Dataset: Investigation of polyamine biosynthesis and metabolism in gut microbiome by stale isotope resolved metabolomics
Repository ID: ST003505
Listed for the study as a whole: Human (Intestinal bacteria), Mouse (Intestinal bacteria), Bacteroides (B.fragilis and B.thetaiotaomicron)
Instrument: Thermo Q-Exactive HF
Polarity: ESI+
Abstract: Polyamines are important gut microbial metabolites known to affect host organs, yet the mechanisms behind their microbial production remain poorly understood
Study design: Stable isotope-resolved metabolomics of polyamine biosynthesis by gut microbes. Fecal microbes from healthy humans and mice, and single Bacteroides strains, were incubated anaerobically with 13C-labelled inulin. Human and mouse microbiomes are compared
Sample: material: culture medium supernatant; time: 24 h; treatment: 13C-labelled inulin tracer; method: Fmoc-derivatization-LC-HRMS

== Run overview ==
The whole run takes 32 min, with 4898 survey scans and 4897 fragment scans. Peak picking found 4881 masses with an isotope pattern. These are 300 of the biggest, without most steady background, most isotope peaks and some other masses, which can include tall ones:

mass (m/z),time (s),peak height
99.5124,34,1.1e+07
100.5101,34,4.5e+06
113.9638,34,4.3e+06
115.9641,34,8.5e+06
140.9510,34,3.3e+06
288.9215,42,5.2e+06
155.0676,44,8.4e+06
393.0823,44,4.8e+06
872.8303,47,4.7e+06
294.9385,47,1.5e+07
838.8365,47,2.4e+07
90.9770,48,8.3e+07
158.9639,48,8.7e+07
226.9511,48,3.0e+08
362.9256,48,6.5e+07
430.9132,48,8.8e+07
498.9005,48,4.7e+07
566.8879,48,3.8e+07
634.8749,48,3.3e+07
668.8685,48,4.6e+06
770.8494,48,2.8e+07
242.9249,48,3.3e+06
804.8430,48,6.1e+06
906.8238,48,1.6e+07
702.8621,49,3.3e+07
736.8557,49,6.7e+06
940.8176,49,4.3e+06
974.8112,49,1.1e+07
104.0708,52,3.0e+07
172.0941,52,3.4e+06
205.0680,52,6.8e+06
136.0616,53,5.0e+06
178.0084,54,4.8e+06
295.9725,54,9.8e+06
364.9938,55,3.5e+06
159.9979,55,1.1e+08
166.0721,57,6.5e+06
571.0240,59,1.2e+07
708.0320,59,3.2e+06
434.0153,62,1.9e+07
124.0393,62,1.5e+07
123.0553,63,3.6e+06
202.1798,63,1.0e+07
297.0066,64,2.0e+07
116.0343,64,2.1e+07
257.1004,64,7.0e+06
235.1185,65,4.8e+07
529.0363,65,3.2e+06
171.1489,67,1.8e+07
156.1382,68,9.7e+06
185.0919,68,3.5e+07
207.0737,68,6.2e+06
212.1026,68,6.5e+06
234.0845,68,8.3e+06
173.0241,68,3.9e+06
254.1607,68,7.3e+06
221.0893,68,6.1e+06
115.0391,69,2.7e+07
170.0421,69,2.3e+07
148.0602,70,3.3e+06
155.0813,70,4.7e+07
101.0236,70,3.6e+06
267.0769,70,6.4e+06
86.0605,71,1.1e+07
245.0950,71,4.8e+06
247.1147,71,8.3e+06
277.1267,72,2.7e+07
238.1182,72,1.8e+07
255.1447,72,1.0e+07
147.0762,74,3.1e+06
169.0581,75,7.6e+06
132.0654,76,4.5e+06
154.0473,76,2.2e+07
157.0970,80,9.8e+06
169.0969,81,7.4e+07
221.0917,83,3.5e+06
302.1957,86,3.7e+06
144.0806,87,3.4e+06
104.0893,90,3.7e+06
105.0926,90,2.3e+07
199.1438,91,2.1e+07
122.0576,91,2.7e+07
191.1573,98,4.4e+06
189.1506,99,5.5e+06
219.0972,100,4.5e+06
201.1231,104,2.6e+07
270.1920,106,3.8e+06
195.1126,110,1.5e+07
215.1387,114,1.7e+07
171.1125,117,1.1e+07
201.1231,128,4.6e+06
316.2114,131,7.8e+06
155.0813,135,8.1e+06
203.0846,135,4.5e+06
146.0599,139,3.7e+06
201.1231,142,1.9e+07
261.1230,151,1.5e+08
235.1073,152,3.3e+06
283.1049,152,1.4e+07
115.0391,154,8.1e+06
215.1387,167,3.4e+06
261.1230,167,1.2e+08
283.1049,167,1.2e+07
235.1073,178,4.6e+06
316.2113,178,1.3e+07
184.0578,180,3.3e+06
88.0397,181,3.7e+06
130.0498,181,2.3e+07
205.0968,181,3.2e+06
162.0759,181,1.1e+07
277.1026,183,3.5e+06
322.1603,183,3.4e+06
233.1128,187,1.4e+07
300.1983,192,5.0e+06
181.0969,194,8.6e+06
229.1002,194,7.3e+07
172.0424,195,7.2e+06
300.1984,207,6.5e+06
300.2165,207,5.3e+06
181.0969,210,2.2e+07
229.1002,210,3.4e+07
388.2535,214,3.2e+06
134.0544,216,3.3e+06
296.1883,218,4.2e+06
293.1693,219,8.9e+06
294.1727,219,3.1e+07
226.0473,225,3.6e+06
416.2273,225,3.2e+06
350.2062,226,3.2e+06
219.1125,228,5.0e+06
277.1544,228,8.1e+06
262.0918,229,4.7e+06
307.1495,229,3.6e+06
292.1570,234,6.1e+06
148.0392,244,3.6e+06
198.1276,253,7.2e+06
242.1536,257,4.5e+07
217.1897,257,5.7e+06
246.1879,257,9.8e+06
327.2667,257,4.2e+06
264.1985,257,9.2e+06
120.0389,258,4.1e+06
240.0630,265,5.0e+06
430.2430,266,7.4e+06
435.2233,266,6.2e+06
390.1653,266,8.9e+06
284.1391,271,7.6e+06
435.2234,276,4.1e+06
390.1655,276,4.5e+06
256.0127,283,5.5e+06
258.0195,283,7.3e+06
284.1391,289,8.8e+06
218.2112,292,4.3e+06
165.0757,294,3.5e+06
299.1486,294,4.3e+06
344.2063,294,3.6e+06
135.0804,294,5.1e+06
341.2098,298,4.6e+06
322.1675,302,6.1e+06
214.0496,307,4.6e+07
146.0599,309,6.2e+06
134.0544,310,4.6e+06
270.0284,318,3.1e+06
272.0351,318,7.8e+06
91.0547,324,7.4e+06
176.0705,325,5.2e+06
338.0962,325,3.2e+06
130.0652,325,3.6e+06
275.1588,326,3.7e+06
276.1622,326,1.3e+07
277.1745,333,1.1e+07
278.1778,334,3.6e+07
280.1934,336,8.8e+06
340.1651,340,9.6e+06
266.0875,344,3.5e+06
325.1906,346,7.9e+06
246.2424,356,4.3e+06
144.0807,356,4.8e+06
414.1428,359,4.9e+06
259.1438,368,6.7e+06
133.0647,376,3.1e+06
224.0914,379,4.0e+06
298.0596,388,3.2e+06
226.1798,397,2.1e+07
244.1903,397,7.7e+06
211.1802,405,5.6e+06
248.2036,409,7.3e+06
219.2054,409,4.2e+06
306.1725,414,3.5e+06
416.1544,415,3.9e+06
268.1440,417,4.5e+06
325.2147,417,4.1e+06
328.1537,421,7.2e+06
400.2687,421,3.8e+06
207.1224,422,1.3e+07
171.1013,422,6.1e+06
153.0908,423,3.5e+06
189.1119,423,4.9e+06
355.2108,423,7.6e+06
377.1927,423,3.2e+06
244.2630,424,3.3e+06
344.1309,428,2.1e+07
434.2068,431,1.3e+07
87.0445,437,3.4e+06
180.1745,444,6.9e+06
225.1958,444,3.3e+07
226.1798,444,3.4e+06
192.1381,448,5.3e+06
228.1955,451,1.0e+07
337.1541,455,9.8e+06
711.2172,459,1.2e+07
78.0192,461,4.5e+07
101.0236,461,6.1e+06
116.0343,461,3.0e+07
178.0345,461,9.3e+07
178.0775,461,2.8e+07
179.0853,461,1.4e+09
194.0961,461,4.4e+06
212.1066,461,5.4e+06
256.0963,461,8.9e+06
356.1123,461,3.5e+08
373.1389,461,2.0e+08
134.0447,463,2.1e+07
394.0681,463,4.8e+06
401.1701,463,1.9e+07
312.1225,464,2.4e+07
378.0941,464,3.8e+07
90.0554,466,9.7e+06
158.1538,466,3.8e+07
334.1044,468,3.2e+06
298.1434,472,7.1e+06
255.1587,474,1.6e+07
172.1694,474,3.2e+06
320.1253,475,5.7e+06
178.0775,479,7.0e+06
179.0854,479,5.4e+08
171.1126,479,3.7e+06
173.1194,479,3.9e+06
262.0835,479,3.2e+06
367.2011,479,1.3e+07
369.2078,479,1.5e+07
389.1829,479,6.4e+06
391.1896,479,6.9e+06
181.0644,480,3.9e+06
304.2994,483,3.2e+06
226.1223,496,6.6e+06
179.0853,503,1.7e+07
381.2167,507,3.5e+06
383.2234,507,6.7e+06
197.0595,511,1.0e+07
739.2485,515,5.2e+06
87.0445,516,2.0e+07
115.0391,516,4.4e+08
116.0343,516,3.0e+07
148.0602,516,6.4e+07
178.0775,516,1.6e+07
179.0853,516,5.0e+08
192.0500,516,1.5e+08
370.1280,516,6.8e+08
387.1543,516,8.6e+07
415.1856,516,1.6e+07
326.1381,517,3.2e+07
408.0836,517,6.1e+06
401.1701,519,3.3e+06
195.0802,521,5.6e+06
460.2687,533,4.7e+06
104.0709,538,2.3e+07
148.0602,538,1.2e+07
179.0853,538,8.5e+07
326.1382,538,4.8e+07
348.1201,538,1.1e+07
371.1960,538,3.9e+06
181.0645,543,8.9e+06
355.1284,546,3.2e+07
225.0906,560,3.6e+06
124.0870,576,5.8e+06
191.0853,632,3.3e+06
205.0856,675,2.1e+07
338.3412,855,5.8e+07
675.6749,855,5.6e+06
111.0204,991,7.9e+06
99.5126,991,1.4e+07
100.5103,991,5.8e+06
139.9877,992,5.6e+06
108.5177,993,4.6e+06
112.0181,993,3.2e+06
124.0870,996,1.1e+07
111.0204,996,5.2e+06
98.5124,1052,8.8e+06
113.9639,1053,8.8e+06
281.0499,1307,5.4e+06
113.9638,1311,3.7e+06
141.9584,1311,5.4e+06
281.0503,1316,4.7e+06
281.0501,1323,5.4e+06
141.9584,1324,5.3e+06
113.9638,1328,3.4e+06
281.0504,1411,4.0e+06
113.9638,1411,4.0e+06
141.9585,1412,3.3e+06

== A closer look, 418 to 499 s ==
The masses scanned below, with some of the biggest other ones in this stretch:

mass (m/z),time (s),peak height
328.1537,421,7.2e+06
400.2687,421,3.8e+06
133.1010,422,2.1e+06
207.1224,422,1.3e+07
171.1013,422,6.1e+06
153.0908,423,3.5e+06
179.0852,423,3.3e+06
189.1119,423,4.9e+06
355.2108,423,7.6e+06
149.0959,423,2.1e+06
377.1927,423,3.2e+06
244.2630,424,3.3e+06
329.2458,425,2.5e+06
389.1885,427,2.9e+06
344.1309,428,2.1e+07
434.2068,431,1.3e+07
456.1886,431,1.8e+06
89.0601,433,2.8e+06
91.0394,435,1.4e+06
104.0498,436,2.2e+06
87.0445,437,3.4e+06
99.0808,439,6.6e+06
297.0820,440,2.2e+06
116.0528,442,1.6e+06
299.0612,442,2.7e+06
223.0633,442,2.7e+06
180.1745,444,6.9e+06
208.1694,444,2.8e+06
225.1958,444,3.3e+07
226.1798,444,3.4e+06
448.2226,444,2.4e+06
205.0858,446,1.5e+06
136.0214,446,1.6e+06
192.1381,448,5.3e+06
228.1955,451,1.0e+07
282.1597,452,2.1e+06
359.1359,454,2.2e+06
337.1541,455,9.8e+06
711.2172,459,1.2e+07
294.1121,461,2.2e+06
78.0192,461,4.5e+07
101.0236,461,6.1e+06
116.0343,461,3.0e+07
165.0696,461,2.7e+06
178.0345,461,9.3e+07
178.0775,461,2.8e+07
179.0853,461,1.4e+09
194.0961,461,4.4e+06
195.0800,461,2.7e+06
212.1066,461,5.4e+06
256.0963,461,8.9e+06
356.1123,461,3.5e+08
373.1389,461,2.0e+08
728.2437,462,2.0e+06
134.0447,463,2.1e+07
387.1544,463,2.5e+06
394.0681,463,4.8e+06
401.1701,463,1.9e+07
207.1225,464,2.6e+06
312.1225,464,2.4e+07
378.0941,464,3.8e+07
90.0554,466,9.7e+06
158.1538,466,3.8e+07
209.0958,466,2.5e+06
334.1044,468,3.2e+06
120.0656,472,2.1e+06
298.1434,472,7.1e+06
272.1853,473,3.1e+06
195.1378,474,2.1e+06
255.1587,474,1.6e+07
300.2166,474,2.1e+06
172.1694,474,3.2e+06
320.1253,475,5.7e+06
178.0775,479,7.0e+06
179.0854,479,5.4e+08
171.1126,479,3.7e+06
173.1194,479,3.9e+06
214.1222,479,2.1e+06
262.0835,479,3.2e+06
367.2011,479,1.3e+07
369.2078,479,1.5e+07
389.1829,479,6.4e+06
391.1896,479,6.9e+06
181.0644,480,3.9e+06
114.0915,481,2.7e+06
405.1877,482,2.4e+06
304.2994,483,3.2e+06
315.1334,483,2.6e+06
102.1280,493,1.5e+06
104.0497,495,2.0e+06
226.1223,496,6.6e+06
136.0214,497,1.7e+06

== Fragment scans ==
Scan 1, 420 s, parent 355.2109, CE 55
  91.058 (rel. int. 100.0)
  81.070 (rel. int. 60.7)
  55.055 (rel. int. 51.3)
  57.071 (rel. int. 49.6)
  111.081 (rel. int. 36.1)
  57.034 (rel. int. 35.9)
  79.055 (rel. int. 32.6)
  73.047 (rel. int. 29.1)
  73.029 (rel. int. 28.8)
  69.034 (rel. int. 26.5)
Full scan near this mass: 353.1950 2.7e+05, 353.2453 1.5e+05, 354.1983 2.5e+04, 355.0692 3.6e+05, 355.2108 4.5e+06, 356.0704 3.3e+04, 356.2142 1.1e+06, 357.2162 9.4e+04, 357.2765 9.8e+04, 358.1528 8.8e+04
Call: Ion formula probably C19H31O6+. (p = 0.59).
Peak assignments: m/z 55.055 C4H7+; m/z 57.034 C3H5O+; m/z 57.071 C4H9+; m/z 69.034 C4H5O+; m/z 73.029 C3H5O2+; m/z 79.055 C6H7+; m/z 81.070 C6H9+; m/z 111.081 C7H11O+

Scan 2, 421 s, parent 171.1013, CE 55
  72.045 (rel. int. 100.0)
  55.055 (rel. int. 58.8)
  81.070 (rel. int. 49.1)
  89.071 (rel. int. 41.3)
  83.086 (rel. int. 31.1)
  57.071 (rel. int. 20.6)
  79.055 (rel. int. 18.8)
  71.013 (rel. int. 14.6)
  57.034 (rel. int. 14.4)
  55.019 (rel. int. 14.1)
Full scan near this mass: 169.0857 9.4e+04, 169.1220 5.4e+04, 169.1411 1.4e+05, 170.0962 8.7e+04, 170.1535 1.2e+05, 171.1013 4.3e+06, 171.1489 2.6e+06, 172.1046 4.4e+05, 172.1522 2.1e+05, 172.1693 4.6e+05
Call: Composition C9H15O3+; not identified further. (p = 0.97).
Peak assignments: m/z 55.019 C3H3O+; m/z 55.055 C4H7+; m/z 57.034 C3H5O+; m/z 57.071 C4H9+; m/z 71.013 C3H3O2+; m/z 79.055 C6H7+ loss of C3H8O3; m/z 81.070 C6H9+ loss of C3H6O3; m/z 83.086 C6H11+ loss of C3H4O3

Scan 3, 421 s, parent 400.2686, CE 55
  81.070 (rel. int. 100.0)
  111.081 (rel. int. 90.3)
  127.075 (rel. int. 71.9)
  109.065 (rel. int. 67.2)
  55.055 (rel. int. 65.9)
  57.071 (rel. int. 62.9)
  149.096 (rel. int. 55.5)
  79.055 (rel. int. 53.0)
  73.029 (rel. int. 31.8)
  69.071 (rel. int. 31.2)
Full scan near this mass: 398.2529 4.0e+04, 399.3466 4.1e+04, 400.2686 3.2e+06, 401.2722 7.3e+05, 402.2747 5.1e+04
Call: Likely formula C21H34O6 ([M+NH4]+, ion C21H38NO6+). (p = 0.73).
Peak assignments: m/z 55.055 C4H7+; m/z 57.071 C4H9+; m/z 69.071 C5H9+; m/z 73.029 C3H5O2+; m/z 79.055 C6H7+; m/z 81.070 C6H9+; m/z 109.065 C7H9O+; m/z 111.081 C7H11O+; m/z 127.075 C7H11O2+; m/z 149.096 C10H13O+

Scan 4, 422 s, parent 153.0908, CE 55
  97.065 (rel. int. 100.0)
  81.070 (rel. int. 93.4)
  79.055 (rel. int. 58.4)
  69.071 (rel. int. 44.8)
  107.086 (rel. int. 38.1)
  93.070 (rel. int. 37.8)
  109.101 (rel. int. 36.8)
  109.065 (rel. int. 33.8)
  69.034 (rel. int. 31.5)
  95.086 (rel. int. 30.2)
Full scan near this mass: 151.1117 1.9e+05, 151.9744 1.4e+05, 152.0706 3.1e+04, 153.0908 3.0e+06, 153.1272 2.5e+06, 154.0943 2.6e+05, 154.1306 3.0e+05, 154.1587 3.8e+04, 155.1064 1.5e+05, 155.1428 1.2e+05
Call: Likely formula C9H12O2 ([M+H]+, ion C9H13O2+). (p = 0.74).
Peak assignments: m/z 69.034 C4H5O+ loss of C5H8O; m/z 69.071 C5H9+ loss of C4H4O2; m/z 79.055 C6H7+ loss of C3H6O2; m/z 81.070 C6H9+ loss of C3H4O2; m/z 93.070 C7H9+ loss of C2H4O2; m/z 95.086 C7H11+ loss of C2H2O2; m/z 97.065 C6H9O+ loss of C3H4O; m/z 107.086 C8H11+ loss of CH2O2; m/z 109.065 C7H9O+ loss of C2H4O; m/z 109.101 C8H13+ loss of CO2

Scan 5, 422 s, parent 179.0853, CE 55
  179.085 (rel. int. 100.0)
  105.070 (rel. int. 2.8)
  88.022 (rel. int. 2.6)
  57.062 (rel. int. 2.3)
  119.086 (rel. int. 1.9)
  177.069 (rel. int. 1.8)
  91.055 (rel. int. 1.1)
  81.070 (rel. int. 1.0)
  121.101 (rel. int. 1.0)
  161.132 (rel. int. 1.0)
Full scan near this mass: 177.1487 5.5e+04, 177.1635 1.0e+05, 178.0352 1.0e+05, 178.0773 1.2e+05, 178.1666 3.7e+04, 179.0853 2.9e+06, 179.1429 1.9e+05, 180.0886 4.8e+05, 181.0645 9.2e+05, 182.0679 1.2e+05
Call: Losses from the precursor: C3H9NO2 to 88.022. Fragments with one fitting formula: 105.070 C8H9+.

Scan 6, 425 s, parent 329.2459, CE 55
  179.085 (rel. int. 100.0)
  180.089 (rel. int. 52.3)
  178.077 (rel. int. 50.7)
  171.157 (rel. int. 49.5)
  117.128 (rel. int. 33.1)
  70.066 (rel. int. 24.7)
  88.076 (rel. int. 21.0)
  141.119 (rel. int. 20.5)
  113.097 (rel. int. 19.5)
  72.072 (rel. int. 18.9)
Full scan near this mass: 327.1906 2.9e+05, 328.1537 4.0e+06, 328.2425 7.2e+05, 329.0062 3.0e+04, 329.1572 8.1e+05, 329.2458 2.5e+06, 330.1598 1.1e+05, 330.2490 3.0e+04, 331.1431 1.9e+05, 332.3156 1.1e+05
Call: Fragments with one fitting formula: 88.076 C4H10NO+.

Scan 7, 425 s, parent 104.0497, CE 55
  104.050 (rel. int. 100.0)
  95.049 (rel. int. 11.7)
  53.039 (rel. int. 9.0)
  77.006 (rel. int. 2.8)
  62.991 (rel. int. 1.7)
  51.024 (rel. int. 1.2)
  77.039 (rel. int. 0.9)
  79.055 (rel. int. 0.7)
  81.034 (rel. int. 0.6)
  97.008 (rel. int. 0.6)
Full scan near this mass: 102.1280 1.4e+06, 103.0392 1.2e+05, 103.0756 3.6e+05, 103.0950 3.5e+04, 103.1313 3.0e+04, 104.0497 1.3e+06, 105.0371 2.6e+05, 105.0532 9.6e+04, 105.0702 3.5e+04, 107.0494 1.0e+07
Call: Composition C7H6N+; not identified further.

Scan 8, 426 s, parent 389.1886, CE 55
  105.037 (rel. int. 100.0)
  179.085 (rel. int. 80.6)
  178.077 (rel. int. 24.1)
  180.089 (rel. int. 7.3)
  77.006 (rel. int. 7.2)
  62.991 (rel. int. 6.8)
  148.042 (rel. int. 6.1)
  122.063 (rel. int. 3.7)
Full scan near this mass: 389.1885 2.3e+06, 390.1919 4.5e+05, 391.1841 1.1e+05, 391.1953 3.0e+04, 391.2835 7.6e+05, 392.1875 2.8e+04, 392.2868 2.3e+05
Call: Candidate ion formulas, none certain: C21H29N2O3S+ 0.59. If right, neutral C21H28N2O3S, [M+H]+. If C21H29N2O3S+: fragment formulas: 148.042 C5H10NO2S+, 105.037 C4H9OS+, 77.006 C2H5OS+, 62.991 CH3OS+.

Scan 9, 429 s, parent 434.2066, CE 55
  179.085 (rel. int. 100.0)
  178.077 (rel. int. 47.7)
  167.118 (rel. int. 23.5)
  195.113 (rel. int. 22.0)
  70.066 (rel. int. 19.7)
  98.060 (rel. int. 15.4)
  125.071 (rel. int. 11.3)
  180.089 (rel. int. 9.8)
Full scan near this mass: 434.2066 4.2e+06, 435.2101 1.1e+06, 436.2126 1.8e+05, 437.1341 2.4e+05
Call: Likely formula C25H27N3O4 ([M+H]+, ion C25H28N3O4+). (p = 0.78). Likely class: Fluorenes.
Peak assignments: m/z 70.066 C4H8N+; m/z 98.060 C5H8NO+; m/z 125.071 C6H9N2O+; m/z 167.118 C9H15N2O+; m/z 178.077 C14H10+•; m/z 179.085 C14H11+; m/z 195.113 C10H15N2O2+
Ranked candidates for C25H27N3O4 [M+H]+: O=C(NCCCC1NC(=O)C2CCCN2C1=O)OCC1c2ccccc2-c2ccccc21 (in silico) (0.20); not listed (0.80)

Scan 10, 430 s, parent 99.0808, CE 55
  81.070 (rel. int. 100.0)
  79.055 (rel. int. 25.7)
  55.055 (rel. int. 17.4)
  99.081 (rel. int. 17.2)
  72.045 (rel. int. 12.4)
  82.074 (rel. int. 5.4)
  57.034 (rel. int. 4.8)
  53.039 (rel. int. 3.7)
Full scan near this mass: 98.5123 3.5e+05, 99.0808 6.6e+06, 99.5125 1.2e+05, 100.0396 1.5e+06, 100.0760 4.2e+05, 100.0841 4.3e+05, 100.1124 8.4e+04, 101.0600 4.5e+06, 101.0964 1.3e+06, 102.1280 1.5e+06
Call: Likely formula C6H10O ([M+H]+, ion C6H11O+). (p = 0.79).
Peak assignments: m/z 55.055 C4H7+ loss of C2H4O; m/z 57.034 C3H5O+ loss of C3H6; m/z 81.070 C6H9+ loss of H2O; m/z 99.081 C6H11O+ (precursor)
Ranked candidates for C6H10O [M+H]+: Cyclohexanone, O=C1CCCCC1 (0.25); 3-methylcyclopentanone, CC1CCC(=O)C1 (0.08); 4-hexen-3-one, CC=CC(=O)CC (0.07); not listed (0.60)

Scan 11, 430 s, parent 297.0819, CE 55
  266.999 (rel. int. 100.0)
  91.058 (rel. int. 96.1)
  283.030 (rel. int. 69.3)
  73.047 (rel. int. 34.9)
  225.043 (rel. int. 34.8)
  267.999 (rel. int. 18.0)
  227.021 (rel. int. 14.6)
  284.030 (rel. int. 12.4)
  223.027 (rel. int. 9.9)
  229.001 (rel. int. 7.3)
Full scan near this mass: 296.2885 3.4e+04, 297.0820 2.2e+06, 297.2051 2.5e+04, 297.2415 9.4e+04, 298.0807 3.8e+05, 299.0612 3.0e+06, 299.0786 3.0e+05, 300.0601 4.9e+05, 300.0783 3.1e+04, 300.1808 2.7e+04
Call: Likely siloxane background ion. (p = 0.95)

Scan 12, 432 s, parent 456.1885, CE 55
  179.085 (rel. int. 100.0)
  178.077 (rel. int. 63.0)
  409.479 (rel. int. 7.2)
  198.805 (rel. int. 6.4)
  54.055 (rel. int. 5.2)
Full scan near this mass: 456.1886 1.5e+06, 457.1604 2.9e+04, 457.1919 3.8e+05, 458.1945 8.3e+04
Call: Elutes with scan 9, and the two masses fit one molecule, C25H27N3O4, as [M+H]+ there and [M+Na]+ here. The ion is then C25H27N3NaO4+.
Peak assignments: m/z 178.077 C14H10+•; m/z 179.085 C14H11+

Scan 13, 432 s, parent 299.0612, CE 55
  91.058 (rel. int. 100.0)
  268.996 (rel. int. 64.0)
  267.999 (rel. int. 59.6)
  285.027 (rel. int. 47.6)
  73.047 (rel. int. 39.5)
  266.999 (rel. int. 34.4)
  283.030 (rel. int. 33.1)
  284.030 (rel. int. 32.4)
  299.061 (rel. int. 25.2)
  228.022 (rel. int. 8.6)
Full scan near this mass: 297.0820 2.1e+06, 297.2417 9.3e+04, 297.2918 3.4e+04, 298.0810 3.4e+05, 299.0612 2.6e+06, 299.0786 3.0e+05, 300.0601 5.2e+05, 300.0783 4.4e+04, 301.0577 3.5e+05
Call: No confident match or formula.

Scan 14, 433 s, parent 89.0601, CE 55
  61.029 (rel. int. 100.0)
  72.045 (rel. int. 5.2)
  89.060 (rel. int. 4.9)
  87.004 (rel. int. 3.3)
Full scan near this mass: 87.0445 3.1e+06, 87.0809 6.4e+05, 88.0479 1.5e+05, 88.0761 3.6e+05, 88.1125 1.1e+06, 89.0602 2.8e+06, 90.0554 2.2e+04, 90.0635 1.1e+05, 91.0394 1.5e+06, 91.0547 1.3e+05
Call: Likely formula C4H8O2 ([M+H]+, ion C4H9O2+). (p = 0.73).
Peak assignments: m/z 61.029 C2H5O2+ loss of C2H4; m/z 89.060 C4H9O2+ (precursor)
Ranked candidates for C4H8O2 [M+H]+: Ethyl acetate, CCOC(C)=O (0.24); 2-methyloxetan-2-ol, CC1(O)CCO1 (0.05); 2-methoxy-3-methyloxirane, COC1OC1C (0.04); not listed (0.67)

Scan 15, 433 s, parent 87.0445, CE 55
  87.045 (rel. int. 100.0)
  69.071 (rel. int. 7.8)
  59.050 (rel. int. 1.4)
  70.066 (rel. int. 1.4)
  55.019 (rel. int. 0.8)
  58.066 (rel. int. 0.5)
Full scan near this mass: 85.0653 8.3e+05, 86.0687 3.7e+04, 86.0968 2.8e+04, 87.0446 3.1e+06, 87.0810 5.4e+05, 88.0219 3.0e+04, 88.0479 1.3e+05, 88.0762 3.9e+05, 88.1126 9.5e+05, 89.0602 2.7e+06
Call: Losses from the precursor: CO to 59.050, CH4O to 55.019.

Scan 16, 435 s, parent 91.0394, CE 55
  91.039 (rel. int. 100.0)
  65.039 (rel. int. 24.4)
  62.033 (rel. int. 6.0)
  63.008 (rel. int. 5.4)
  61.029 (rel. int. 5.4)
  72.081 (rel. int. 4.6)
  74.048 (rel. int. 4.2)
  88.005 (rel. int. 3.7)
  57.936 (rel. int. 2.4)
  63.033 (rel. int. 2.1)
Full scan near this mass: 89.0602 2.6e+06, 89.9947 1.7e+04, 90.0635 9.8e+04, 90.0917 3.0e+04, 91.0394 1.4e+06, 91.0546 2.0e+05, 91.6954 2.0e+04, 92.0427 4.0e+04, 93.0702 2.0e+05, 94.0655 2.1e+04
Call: Losses from the precursor: C2H4 to 63.008, CH2O to 61.029.

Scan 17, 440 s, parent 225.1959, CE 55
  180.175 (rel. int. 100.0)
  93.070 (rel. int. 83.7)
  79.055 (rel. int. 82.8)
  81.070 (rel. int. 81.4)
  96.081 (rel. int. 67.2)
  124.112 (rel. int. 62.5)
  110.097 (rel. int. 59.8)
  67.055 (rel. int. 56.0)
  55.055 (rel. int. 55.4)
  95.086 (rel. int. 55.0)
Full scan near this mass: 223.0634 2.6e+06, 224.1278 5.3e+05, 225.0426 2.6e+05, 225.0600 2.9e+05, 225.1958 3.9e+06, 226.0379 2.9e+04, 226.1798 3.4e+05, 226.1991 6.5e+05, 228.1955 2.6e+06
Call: Ion formula probably C13H25N2O+. This spectrum alone may not be enough to confirm it. (p = 0.83).
Peak assignments: m/z 55.055 C4H7+; m/z 67.055 C5H7+; m/z 79.055 C6H7+; m/z 81.070 C6H9+; m/z 93.070 C7H9+; m/z 95.086 C7H11+; m/z 96.081 C6H10N+; m/z 110.097 C7H12N+; m/z 124.112 C8H14N+; m/z 180.175 C12H22N+ loss of CH3NO

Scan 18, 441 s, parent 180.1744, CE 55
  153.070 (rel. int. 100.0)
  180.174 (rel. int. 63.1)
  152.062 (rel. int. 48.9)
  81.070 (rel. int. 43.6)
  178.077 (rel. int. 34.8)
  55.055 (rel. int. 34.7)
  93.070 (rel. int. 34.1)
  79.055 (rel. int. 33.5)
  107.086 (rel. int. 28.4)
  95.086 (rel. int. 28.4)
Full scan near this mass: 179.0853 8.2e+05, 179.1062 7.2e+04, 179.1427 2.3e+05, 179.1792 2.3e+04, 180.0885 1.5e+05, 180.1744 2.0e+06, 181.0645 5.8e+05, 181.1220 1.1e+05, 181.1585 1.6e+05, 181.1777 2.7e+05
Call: Elutes with scan 17, which has this ion among its fragments, so it may be a piece formed before the scan. Going by this scan only: Likely formula C12H21N ([M+H]+, ion C12H22N+). (p = 0.92).
Peak assignments: m/z 55.055 C4H7+; m/z 79.055 C6H7+; m/z 81.070 C6H9+ loss of C6H13N; m/z 93.070 C7H9+ loss of C5H13N; m/z 95.086 C7H11+ loss of C5H11N; m/z 107.086 C8H11+ loss of C4H11N; m/z 180.174 C12H22N+ (precursor)

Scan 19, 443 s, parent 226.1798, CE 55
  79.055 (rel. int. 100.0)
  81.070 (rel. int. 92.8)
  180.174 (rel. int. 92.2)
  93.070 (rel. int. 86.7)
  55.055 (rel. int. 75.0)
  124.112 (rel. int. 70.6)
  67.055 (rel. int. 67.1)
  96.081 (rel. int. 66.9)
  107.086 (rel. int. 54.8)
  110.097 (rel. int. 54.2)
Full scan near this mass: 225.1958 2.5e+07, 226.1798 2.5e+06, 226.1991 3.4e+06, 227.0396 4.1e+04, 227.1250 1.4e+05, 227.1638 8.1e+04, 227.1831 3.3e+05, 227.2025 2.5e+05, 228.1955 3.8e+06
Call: Likely formula C13H23NO2 ([M+H]+, ion C13H24NO2+). (p = 0.82) The spectrum may be mixed.
Peak assignments: m/z 55.055 C4H7+; m/z 67.055 C5H7+; m/z 79.055 C6H7+; m/z 81.070 C6H9+; m/z 93.070 C7H9+; m/z 96.081 C6H10N+; m/z 107.086 C8H11+; m/z 110.097 C7H12N+; m/z 124.112 C8H14N+; m/z 180.174 C12H22N+ loss of CH2O2

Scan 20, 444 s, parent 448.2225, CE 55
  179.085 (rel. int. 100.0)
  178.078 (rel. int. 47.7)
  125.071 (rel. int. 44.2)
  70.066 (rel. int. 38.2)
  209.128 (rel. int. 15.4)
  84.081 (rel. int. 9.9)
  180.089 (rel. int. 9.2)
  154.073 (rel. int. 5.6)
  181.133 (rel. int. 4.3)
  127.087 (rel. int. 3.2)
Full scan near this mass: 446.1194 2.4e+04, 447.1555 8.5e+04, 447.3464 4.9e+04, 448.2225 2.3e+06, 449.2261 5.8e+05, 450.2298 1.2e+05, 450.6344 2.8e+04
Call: Likely formula C26H29N3O4 ([M+H]+, ion C26H30N3O4+). (p = 0.87).
Peak assignments: m/z 70.066 C4H8N+; m/z 84.081 C5H10N+; m/z 125.071 C6H9N2O+; m/z 178.078 C14H10+•; m/z 179.085 C14H11+; m/z 181.133 C10H17N2O+; m/z 209.128 C11H17N2O2+
Ranked candidates for C26H29N3O4 [M+H]+: O=C(NCCCCC1NC(=O)C2CCCN2C1=O)OCC1c2ccccc2-c2ccccc21 (in silico) (0.16); not listed (0.84)

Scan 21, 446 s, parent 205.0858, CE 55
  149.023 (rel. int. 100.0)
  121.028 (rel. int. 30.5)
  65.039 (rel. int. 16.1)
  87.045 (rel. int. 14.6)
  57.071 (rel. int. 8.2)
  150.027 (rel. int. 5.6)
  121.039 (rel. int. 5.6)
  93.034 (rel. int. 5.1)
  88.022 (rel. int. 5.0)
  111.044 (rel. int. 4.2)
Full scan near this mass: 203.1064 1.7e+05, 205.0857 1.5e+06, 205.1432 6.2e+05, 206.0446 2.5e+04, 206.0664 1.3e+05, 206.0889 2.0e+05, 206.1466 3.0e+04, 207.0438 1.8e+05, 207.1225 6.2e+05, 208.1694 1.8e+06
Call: [M+H-H2O]+ of C12H14O4; probably Monobutyl phthalate, CCCCOC(=O)c1ccccc1C(=O)O or a near isomer. (p = 0.87).
Peak assignments: m/z 57.071 C4H9+; m/z 65.039 C5H5+; m/z 87.045 C4H7O2+; m/z 93.034 C6H5O+; m/z 111.044 C6H7O2+ loss of C6H6O; m/z 121.028 C7H5O2+ loss of C5H8O; m/z 149.023 C8H5O3+ loss of C4H8
Ranked candidates for C12H14O4 [M+H-H2O]+: Monobutyl phthalate, CCCCOC(=O)c1ccccc1C(=O)O (0.35); not listed (0.65)

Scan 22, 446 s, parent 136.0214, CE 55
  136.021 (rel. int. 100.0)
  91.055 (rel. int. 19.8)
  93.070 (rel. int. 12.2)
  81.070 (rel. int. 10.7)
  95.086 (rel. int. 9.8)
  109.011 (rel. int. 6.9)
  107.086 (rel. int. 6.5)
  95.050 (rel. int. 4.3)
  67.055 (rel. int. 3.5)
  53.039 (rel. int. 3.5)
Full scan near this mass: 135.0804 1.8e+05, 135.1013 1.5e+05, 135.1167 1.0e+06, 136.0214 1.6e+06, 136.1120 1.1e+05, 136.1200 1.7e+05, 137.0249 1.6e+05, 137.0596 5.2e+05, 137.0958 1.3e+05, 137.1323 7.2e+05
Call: Ion formula probably C7H6NS+.

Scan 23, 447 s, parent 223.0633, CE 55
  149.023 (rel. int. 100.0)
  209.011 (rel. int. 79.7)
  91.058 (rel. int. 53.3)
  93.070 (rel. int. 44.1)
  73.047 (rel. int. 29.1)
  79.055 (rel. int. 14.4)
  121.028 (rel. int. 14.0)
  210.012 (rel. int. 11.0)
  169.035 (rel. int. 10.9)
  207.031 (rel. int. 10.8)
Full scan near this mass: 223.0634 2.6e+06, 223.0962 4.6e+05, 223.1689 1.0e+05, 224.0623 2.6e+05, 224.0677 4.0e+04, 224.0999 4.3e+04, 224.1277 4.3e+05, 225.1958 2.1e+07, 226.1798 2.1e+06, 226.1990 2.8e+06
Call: Fragments with one fitting formula: 93.070 C7H9+, 79.055 C6H7+.

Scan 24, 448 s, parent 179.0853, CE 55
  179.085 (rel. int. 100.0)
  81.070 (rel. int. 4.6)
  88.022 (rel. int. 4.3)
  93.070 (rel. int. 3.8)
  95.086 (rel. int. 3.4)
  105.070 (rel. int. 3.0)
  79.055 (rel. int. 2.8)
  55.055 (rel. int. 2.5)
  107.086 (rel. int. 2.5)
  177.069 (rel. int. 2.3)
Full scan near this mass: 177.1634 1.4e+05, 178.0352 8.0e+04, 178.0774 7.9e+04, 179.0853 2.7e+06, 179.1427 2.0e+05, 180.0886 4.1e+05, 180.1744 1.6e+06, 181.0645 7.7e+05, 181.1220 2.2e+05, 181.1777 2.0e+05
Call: Composition C14H11+; not identified further.

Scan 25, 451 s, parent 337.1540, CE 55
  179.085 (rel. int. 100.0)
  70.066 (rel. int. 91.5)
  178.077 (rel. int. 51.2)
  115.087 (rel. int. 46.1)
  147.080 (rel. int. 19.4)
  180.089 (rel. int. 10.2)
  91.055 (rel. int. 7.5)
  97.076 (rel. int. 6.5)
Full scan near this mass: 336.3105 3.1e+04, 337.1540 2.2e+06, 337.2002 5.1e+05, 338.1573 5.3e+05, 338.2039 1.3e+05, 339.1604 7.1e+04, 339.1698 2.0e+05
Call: Likely formula C20H20N2O3 ([M+H]+, ion C20H21N2O3+). (p = 0.88).
Peak assignments: m/z 70.066 C4H8N+; m/z 91.055 C7H7+; m/z 97.076 C5H9N2+; m/z 115.087 C5H11N2O+; m/z 147.080 C10H11O+; m/z 178.077 C14H10+•; m/z 179.085 C14H11+
Ranked candidates: O=C(NC1CCCNC1=O)OCC1c2ccccc2-c2ccccc21 as [M+H]+ (in silico) (0.16); NCCCC(NC(=O)OCC1c2ccccc2-c2ccccc21)C(=O)O as [M+H-H2O]+ (0.12); not listed (0.72)

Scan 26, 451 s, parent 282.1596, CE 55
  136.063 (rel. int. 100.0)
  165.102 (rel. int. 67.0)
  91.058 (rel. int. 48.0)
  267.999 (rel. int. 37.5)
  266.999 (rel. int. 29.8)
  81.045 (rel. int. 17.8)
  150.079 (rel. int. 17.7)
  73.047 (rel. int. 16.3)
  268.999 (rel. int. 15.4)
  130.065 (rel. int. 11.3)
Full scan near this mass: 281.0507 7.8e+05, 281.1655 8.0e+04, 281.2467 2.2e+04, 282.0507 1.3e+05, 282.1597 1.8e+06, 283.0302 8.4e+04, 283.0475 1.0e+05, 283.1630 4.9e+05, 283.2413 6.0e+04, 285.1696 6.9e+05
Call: Fragments with one fitting formula: 130.065 C9H8N+, 81.045 C4H5N2+.

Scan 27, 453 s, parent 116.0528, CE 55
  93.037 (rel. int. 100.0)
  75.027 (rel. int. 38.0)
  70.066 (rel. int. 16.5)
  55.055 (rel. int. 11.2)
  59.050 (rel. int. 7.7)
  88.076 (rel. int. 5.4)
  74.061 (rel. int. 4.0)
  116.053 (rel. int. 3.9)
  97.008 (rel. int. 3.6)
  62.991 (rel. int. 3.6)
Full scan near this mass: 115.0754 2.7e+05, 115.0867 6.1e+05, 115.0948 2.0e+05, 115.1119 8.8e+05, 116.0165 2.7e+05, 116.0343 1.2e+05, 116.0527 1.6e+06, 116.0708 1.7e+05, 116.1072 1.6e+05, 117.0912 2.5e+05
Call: Likely aluminium adduct ion: AlC3H9N2O+. (p = 0.74)

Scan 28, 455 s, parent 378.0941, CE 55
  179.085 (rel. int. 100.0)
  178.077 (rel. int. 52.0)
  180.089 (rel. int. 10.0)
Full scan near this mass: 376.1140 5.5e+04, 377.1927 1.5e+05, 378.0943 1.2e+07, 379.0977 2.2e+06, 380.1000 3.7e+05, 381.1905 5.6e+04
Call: Likely formula C19H17NO6 ([M+Na]+, ion C19H17NNaO6+). This ion alone may not settle the call. (p = 0.75).
Peak assignments: m/z 178.077 C14H10+•; m/z 179.085 C14H11+

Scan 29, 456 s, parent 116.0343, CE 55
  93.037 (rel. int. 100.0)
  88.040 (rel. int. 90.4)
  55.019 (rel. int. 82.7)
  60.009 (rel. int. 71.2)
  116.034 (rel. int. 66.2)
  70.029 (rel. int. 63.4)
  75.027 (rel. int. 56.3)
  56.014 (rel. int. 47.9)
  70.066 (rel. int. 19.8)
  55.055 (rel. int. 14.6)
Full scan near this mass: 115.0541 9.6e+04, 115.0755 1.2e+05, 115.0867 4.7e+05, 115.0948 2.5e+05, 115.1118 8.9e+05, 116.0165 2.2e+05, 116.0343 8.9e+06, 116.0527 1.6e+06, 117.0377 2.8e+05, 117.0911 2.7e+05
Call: Likely formula C4H5NO3 ([M+H]+, ion C4H6NO3+). (p = 0.80).
Peak assignments: m/z 55.019 C3H3O+ loss of CH3NO2; m/z 56.014 C2H2NO+ loss of C2H4O2; m/z 60.009 CH2NO2+ loss of C3H4O; m/z 70.029 C3H4NO+ loss of CH2O2; m/z 88.040 C3H6NO2+ loss of CO; m/z 116.034 C4H6NO3+ (precursor)
Ranked candidates for C4H5NO3 [M+H]+: N-Hydroxysuccinimide, O=C1CCC(=O)N1O (0.16); 5-hydroxyiminooxolan-2-one, O=C1CCC(=NO)O1 (0.03); not listed (0.81)

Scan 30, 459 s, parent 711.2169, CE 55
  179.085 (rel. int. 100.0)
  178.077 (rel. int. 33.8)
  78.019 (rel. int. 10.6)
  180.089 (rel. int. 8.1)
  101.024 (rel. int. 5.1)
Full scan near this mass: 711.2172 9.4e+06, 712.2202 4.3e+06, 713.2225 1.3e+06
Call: Likely formula C19H17NO6 ([2M+H]+, ion C38H35N2O12+). This ion alone may not settle the call. (p = 0.75).
Peak assignments: m/z 78.019 CH4NO3+; m/z 101.024 C4H5O3+; m/z 178.077 C14H10+•; m/z 179.085 C14H11+

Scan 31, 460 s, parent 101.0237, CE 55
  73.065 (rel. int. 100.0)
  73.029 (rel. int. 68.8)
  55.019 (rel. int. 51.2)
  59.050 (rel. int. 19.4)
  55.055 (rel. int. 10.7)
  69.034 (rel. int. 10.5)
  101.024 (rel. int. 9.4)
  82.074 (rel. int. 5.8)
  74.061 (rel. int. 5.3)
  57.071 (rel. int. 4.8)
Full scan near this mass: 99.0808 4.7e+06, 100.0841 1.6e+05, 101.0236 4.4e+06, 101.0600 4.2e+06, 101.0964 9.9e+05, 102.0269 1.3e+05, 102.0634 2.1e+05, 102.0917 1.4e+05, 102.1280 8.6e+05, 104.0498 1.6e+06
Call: Losses from the precursor: CO to 73.029, CH2O2 to 55.019. The spectrum may be mixed.

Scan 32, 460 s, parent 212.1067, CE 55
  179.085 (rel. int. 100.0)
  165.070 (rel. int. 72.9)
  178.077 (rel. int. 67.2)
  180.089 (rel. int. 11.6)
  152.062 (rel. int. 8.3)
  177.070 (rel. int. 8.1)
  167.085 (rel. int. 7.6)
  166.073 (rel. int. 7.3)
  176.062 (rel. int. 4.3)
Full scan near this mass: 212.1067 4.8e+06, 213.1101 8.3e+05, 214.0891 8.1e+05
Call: Composition C14H14NO+; not identified further. (p = 0.99).
Peak assignments: m/z 165.070 C13H9+ loss of CH5NO; m/z 167.085 C13H11+ loss of CH3NO; m/z 177.070 C14H9+ loss of H2O + NH3; m/z 178.077 C14H10+•

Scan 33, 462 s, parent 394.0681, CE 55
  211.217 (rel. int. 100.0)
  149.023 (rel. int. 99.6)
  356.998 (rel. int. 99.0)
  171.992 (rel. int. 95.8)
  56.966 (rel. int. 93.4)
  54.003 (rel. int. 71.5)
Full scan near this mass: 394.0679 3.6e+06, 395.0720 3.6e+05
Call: Appears at about the same time as scan 28, and together they fit one molecule, C19H17NO6, as [M+Na]+ there and [M+K]+ here. So this ion is probably C19H17KNO6+.

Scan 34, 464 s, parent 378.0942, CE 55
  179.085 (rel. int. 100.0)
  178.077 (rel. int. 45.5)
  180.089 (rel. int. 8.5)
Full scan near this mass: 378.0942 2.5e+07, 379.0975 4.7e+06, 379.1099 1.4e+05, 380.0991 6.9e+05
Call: Likely formula C19H17NO6 ([M+Na]+, ion C19H17NNaO6+). (p = 0.75). Likely class: Fluorenes. This ion alone may not settle the call.
Peak assignments: m/z 178.077 C14H10+•; m/z 179.085 C14H11+

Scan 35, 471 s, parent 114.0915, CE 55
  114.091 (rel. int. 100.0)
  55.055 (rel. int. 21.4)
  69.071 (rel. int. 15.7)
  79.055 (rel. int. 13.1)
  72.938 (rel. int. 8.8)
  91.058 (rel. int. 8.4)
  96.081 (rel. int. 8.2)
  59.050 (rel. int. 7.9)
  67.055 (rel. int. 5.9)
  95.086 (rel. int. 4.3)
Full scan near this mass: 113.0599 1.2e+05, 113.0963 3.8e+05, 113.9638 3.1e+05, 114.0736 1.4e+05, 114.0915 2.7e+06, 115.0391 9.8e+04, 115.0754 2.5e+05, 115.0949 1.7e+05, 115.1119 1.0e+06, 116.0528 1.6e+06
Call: Likely formula C6H11NO ([M+H]+, ion C6H12NO+). (p = 0.84).
Peak assignments: m/z 55.055 C4H7+ loss of C2H5NO; m/z 59.050 C3H7O+ loss of C3H5N; m/z 67.055 C5H7+ loss of CH5NO; m/z 69.071 C5H9+ loss of CH3NO; m/z 79.055 C6H7+ loss of H2O + NH3; m/z 96.081 C6H10N+ loss of H2O; m/z 114.091 C6H12NO+ (precursor)
Ranked candidates for C6H11NO [M+H]+: Caprolactam, OC1=NCCCCC1 (0.42); not listed (0.58)

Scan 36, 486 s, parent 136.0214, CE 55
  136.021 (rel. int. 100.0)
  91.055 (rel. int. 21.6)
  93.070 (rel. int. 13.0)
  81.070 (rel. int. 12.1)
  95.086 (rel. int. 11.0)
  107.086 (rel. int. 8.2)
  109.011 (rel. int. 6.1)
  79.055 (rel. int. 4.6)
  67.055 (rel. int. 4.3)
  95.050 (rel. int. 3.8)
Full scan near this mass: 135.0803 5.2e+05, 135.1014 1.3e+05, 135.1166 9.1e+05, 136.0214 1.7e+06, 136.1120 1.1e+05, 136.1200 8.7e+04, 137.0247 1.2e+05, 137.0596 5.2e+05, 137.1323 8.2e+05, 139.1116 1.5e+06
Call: Ion formula probably C7H6NS+.

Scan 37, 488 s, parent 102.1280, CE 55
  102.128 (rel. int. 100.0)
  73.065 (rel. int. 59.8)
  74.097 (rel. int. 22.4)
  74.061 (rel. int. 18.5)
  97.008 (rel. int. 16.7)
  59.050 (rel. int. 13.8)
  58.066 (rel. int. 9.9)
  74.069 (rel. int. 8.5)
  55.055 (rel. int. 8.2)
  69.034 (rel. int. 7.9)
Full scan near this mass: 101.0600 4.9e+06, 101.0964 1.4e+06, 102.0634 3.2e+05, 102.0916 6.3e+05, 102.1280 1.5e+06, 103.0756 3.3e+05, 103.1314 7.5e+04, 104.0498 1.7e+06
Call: Ion formula probably C6H16N+.

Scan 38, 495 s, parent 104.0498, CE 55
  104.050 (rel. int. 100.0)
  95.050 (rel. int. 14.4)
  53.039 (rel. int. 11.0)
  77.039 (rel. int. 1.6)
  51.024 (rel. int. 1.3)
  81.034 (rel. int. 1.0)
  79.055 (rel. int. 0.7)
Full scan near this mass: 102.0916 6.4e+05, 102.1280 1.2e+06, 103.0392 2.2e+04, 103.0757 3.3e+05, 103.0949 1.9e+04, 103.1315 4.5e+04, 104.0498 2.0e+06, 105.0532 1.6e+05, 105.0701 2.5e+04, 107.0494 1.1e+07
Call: Composition C7H6N+; not identified further.

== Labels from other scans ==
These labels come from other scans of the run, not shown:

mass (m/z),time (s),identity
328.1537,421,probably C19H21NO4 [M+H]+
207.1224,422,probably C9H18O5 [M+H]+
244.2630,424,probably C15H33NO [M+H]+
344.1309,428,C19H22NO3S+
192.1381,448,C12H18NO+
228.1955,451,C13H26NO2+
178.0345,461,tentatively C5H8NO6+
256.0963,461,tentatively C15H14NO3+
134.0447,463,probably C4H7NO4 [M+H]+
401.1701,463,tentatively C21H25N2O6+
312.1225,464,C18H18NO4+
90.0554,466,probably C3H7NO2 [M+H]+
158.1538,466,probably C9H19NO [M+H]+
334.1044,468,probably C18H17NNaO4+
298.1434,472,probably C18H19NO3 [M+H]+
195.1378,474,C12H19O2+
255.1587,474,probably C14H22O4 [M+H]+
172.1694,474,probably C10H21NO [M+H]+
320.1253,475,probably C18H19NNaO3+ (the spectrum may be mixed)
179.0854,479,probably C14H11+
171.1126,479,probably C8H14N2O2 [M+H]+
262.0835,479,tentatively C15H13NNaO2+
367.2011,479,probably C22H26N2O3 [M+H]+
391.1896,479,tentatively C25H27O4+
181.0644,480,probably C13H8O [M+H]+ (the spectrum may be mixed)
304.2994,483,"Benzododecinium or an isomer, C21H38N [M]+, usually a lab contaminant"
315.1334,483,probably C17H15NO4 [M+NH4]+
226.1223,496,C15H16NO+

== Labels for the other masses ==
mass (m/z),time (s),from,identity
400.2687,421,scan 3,probably C21H34O6 [M+NH4]+
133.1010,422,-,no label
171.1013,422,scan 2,C9H15O3+
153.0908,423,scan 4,probably C9H12O2 [M+H]+
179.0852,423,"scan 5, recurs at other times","no label (perhaps background, or a peak's tail)"
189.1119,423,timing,probably [M+H-H2O]+ of the molecule that gives 207.1224 (C9H18O5)
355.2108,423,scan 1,tentatively C19H31O6+
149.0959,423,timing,probably an in-source fragment of the molecule that gives 400.2687 (C21H34O6)
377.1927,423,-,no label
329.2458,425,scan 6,no label
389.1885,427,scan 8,no label
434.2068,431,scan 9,probably C25H27N3O4 [M+H]+
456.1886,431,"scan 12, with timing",probably [M+Na]+ of the molecule that gives 434.2068 (C25H27N3O4)
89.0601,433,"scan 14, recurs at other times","probably C4H8O2 [M+H]+ (perhaps background, or a peak's tail)"
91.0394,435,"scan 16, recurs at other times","no label (perhaps background, or a peak's tail)"
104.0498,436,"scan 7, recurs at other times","probably C7H6N+ (perhaps background, or a peak's tail)"
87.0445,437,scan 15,no label
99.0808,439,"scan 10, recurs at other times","probably C6H10O [M+H]+ (perhaps background, or a peak's tail)"
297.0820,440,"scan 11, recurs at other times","probably a siloxane background ion (perhaps background, or a peak's tail)"
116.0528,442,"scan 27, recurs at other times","probably an aluminium adduct ion (perhaps background, or a peak's tail)"
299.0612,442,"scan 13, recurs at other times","no label (perhaps background, or a peak's tail)"
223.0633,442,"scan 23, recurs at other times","no label (perhaps background, or a peak's tail)"
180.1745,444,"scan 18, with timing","C12H22N+, probably an in-source fragment of the molecule that gives 225.1958 (tentatively C13H25N2O+)"
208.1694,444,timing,probably [M+H-H2O]+ of the molecule that gives 226.1798 (C13H23NO2)
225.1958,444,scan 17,tentatively C13H25N2O+
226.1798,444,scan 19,probably C13H23NO2 [M+H]+ (the spectrum may be mixed)
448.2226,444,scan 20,probably C26H29N3O4 [M+H]+
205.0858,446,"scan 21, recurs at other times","likely Monobutyl phthalate or an isomer, C12H14O4 [M+H-H2O]+, usually a lab contaminant (perhaps background, or a peak's tail)"
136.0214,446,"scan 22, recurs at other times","tentatively C7H6NS+ (perhaps background, or a peak's tail)"
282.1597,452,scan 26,no label
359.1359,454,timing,probably [M+Na]+ of the molecule that gives 337.1541 (C20H20N2O3)
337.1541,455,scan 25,probably C20H20N2O3 [M+H]+
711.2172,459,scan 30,probably C19H17NO6 [2M+H]+
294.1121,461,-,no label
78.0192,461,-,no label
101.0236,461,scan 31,no label
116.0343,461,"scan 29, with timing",probably [M+H-H2O]+ of the molecule that gives 134.0447 (C4H7NO4)
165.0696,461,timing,probably an in-source fragment of the molecule that gives 212.1066 (C14H13NO)
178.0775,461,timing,probably an in-source fragment of the molecule that gives 378.0941 (C19H17NO6)
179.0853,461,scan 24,probably C14H11+
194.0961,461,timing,probably [M+H-H2O]+ of the molecule that gives 212.1066 (C14H13NO)
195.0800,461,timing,probably [M+H-NH3]+ of the molecule that gives 212.1066 (C14H13NO)
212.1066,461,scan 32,"C14H14NO+, which with 194.0961, 195.0800 and 165.0696 fits [M+H]+ of C14H13NO"
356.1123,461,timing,probably [M+H]+ of the molecule that gives 378.0941 (C19H17NO6)
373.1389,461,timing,probably [M+NH4]+ of the molecule that gives 378.0941 (C19H17NO6)
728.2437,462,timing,probably [2M+NH4]+ of the molecule that gives 378.0941 (C19H17NO6)
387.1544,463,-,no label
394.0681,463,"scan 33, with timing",probably [M+K]+ of the molecule that gives 378.0941 (C19H17NO6)
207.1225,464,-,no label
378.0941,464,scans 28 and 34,probably C19H17NO6 [M+Na]+
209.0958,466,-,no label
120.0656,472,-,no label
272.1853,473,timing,probably [M+NH4]+ of the molecule that gives 255.1587 (C14H22O4)
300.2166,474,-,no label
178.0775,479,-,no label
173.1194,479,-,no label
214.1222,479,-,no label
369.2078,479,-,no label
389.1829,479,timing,probably [M+Na]+ of the molecule that gives 367.2011 (C22H26N2O3)
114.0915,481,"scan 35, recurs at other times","probably C6H11NO [M+H]+ (perhaps background, or a peak's tail)"
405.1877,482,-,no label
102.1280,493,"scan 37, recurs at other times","tentatively C6H16N+ (perhaps background, or a peak's tail)"
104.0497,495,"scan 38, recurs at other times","probably C7H6N+ (perhaps background, or a peak's tail)"
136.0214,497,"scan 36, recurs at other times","tentatively C7H6NS+ (perhaps background, or a peak's tail)"

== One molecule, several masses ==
- At 421 s, 2 masses probably come from one molecule, C21H34O6: 400.2687 [M+NH4]+ and 149.0959 fragment.
- At 422 s, 2 masses probably come from one molecule, C9H18O5: 207.1224 [M+H]+ and 189.1119 [M+H-H2O]+.
- At 431 s, 2 masses probably come from one molecule, C25H27N3O4: 434.2068 [M+H]+ and 456.1886 [M+Na]+.
- At 444 s, 2 masses probably come from one molecule, C13H23NO2: 226.1798 [M+H]+ and 208.1694 [M+H-H2O]+.
- At 455 s, 2 masses probably come from one molecule, C20H20N2O3: 337.1541 [M+H]+ and 359.1359 [M+Na]+.
- At 461 s, 4 masses probably come from one molecule, C14H13NO: 212.1066 [M+H]+, 194.0961 [M+H-H2O]+, 195.0800 [M+H-NH3]+ and 165.0696 fragment.
- At 463 s, 2 masses probably come from one molecule, C4H7NO4: 134.0447 [M+H]+ and 116.0343 [M+H-H2O]+.
- At 464 s, 6 masses probably come from one molecule, C19H17NO6: 378.0941 [M+Na]+, 356.1123 [M+H]+, 373.1389 [M+NH4]+, 394.0681 [M+K]+, 728.2437 [2M+NH4]+ and 178.0775 fragment.
- At 474 s, 2 masses probably come from one molecule, C14H22O4: 255.1587 [M+H]+ and 272.1853 [M+NH4]+.
- At 479 s, 2 masses probably come from one molecule, C22H26N2O3: 367.2011 [M+H]+ and 389.1829 [M+Na]+.